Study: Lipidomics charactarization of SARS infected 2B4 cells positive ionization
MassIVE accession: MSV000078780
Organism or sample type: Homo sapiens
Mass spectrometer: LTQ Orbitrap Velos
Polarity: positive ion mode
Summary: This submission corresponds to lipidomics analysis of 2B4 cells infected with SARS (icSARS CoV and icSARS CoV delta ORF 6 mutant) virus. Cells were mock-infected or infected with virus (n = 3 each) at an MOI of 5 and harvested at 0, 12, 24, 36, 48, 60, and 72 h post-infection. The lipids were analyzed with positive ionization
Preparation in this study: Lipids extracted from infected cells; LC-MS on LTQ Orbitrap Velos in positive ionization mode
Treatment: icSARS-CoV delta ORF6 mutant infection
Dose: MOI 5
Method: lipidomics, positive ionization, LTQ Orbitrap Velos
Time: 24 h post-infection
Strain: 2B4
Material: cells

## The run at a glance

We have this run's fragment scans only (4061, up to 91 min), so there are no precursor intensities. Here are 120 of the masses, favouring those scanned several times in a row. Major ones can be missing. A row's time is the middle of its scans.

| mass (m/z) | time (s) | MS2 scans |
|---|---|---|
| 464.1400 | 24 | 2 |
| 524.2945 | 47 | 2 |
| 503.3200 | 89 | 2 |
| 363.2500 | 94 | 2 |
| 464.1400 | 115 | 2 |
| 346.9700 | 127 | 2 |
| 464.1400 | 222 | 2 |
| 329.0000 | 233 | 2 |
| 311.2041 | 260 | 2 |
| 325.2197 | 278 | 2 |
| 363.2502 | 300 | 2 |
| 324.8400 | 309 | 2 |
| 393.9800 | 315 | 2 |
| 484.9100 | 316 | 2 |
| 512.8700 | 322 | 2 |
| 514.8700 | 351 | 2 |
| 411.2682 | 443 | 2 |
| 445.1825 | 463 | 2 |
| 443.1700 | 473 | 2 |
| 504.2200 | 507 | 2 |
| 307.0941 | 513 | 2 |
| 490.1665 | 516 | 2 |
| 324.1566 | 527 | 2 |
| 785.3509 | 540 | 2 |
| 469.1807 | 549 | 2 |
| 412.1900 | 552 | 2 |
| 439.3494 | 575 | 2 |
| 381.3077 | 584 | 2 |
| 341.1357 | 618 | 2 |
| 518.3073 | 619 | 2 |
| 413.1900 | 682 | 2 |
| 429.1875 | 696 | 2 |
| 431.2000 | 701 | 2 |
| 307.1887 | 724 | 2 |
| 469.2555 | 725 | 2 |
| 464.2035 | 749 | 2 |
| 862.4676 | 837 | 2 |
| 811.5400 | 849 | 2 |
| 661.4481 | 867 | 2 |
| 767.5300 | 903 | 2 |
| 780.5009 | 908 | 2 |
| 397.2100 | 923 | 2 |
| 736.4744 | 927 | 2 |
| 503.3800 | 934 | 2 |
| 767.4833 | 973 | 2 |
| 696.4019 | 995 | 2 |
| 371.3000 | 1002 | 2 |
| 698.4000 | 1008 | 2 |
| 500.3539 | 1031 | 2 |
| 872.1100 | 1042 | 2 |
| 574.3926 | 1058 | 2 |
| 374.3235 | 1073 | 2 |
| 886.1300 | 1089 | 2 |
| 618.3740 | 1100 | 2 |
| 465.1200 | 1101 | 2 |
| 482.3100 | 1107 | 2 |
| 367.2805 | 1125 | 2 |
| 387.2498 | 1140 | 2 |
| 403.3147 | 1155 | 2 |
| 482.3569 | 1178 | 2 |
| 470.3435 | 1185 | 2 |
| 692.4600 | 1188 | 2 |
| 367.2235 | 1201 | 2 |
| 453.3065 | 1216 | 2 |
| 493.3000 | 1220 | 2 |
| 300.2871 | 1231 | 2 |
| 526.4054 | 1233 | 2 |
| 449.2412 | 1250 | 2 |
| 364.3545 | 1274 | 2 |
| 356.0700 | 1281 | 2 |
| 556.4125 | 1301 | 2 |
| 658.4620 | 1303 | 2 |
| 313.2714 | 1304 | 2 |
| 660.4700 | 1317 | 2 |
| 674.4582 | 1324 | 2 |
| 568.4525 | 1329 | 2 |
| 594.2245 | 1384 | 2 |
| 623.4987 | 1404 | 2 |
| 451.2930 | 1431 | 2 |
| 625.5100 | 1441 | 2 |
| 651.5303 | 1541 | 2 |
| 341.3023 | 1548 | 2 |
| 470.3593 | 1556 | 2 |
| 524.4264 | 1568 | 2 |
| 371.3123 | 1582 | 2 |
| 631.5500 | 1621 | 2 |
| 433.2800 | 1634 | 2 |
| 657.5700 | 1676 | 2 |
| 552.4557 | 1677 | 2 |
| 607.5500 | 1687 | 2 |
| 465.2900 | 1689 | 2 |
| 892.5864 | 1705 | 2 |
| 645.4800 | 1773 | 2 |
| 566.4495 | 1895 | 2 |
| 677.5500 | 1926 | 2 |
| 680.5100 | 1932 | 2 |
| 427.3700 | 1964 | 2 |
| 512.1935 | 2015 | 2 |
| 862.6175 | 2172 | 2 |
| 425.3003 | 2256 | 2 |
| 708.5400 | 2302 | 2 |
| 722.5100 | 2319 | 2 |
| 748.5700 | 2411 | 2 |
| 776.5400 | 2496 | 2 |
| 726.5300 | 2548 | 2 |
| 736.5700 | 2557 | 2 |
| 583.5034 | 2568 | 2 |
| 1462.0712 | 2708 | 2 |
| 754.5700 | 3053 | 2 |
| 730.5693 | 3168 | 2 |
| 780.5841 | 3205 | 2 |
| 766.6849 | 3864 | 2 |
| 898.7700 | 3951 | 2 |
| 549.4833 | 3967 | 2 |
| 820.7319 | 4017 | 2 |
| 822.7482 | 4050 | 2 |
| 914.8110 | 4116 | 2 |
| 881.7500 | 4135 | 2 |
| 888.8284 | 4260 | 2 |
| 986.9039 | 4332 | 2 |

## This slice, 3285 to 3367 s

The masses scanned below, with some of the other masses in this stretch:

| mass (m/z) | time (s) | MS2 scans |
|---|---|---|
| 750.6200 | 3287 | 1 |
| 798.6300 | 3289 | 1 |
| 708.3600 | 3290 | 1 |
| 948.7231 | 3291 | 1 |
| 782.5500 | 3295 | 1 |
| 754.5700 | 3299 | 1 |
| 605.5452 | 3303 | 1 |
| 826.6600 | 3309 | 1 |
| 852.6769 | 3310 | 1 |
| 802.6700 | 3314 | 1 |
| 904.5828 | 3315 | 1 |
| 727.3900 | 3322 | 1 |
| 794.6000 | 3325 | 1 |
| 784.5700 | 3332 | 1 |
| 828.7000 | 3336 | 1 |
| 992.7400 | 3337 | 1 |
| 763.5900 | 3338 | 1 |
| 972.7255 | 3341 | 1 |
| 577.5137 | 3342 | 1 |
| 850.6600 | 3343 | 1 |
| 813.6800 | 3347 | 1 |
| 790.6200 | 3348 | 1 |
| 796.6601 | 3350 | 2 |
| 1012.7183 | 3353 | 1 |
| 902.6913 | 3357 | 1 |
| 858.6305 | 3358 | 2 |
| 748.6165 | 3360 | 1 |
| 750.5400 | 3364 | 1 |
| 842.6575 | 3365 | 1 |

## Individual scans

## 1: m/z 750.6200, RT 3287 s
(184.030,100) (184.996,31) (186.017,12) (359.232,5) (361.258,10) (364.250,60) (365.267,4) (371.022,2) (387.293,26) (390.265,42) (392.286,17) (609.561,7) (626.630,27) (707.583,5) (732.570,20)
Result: Ion formula probably C45H84NO7+. A better scan would help confirm this.

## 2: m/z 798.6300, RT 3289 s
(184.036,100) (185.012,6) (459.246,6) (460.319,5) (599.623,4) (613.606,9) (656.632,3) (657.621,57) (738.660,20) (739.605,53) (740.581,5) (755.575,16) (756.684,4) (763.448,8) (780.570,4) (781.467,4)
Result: Ion formula probably C46H89NO7P+. A better scan would help confirm this.

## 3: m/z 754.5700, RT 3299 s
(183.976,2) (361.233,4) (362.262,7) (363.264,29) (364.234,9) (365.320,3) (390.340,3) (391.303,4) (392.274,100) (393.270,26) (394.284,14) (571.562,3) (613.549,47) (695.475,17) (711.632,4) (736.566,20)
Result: Ion formula probably C43H81NO7P+. A better scan would help confirm this.

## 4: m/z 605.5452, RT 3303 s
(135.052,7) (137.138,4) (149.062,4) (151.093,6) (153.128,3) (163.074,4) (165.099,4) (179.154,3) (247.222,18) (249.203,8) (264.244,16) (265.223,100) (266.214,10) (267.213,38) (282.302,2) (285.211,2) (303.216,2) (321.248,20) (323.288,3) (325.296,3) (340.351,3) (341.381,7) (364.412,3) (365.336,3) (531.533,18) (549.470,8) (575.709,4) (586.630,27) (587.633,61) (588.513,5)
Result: Composition C39H73O4+; not identified further. A better scan would help confirm this.

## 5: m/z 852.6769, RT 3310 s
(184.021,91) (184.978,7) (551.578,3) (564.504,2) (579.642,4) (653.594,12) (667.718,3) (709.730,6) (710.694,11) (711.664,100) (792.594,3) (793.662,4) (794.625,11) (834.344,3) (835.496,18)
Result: Ion formula probably C50H95NO7P+. A better scan would help confirm this.

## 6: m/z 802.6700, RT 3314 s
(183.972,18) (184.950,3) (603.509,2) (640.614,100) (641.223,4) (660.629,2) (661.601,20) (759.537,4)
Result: Ion formula probably C46H92NO9+. A better scan would help confirm this.

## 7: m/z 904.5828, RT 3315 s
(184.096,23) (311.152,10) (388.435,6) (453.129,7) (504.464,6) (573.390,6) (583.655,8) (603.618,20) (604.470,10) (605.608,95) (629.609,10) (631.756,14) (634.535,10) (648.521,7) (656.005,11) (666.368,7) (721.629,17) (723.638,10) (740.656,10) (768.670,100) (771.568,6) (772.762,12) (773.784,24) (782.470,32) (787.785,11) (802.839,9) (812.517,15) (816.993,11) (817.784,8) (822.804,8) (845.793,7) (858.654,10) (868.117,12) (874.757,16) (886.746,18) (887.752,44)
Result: Ion formula probably C47H87NO13P+. A better scan would help confirm this. Some main peaks are unassigned, so the spectrum may be mixed.

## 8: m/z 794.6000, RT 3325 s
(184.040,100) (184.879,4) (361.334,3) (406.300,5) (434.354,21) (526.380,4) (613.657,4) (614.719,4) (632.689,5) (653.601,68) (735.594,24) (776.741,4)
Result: Ion formula probably C46H85NO7P+. A better scan would help confirm this.

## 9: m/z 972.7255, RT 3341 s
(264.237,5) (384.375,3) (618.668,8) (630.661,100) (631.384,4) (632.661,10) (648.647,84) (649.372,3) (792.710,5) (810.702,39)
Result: Ion formula probably C54H102NO13+. A better scan would help confirm this. Estimated probability 0.84.
Peaks: 810.702 C53H94O5+•

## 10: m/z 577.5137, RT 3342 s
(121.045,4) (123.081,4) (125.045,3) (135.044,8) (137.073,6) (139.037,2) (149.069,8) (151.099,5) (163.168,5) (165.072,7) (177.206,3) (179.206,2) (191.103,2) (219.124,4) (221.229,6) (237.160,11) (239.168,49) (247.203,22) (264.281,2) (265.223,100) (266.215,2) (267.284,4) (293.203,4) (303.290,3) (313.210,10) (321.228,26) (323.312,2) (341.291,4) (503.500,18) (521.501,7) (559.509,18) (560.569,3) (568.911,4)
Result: Composition C37H69O4+; not identified further. A better scan would help confirm this.

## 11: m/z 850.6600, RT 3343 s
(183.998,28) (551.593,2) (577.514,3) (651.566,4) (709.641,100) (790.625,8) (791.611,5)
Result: Ion formula probably C50H93NO7P+. Estimated probability 0.54.
Peaks: 709.641 C48H85O3+

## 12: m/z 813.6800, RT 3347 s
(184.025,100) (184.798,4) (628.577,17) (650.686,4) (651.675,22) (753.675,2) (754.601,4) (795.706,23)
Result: Ion formula probably C47H94N2O6P+. A better scan would help confirm this.

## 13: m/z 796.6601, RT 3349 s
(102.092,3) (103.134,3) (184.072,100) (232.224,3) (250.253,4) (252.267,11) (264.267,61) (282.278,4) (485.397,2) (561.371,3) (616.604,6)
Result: HexCer 18:1;O2/23:1, C47H89NO8, [M+H]+; hexosylceramide by its class-specific fragments.
Peaks: 264.267 C18H34N+; 252.267 C17H34N+

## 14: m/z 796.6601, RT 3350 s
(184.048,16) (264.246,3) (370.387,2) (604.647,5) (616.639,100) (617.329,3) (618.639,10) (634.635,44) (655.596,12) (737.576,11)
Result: Composition C47H90NO8+; not identified further. A better scan would help confirm this.

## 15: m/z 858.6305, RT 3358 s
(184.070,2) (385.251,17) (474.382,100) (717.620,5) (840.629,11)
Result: Composition C51H89NO7P+; not identified further. Estimated probability 0.95. Likely class: Glycerophospholipids. A better scan would help confirm this.
Peaks: 385.251 C28H33O+

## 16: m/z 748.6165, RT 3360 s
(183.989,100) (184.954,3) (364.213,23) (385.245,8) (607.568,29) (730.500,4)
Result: Ion formula probably C42H87NO7P+. A better scan would help confirm this.

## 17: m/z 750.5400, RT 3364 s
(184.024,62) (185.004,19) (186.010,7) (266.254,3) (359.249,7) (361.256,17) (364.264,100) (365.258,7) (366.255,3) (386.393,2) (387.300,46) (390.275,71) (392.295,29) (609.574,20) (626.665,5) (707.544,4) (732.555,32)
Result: Ion formula probably C43H77NO7P+. A better scan would help confirm this.

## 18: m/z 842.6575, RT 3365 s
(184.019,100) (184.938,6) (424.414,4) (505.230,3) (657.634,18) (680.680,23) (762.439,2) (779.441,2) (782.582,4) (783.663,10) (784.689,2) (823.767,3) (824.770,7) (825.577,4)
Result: Ion formula probably C48H93NO8P+. Some main peaks are unassigned, so the spectrum may be mixed.

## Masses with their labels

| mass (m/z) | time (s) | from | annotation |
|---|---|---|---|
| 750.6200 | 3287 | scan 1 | tentatively C45H84NO7+ |
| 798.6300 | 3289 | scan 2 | tentatively C46H89NO7P+ |
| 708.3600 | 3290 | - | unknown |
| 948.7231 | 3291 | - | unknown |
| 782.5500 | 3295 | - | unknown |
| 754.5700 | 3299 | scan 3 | tentatively C43H81NO7P+ |
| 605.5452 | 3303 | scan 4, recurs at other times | probably C39H73O4+ (perhaps background, or a peak's tail) |
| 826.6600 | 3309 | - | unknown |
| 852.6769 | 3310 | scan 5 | tentatively C50H95NO7P+ |
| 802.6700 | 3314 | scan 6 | tentatively C46H92NO9+ |
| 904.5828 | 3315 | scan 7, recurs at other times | tentatively C47H87NO13P+ (the spectrum may be mixed) (perhaps background, or a peak's tail) |
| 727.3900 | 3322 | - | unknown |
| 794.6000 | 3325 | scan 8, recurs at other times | tentatively C46H85NO7P+ (perhaps background, or a peak's tail) |
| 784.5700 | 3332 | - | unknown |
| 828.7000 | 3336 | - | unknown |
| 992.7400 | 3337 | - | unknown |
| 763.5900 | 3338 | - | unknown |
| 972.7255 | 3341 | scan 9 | tentatively C54H102NO13+ |
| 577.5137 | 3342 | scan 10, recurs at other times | probably C37H69O4+ (perhaps background, or a peak's tail) |
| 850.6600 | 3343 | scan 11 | tentatively C50H93NO7P+ |
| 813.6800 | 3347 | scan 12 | tentatively C47H94N2O6P+ |
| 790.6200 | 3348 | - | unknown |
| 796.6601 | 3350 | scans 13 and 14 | HexCer 18:1;O2/23:1, C47H89NO8 [M+H]+ |
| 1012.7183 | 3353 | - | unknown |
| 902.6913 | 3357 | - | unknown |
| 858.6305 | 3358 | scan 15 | probably C51H89NO7P+ |
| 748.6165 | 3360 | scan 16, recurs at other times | tentatively C42H87NO7P+ (perhaps background, or a peak's tail) |
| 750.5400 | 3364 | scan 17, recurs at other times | tentatively C43H77NO7P+ (perhaps background, or a peak's tail) |
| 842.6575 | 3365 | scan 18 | tentatively C48H93NO8P+ (the spectrum may be mixed) |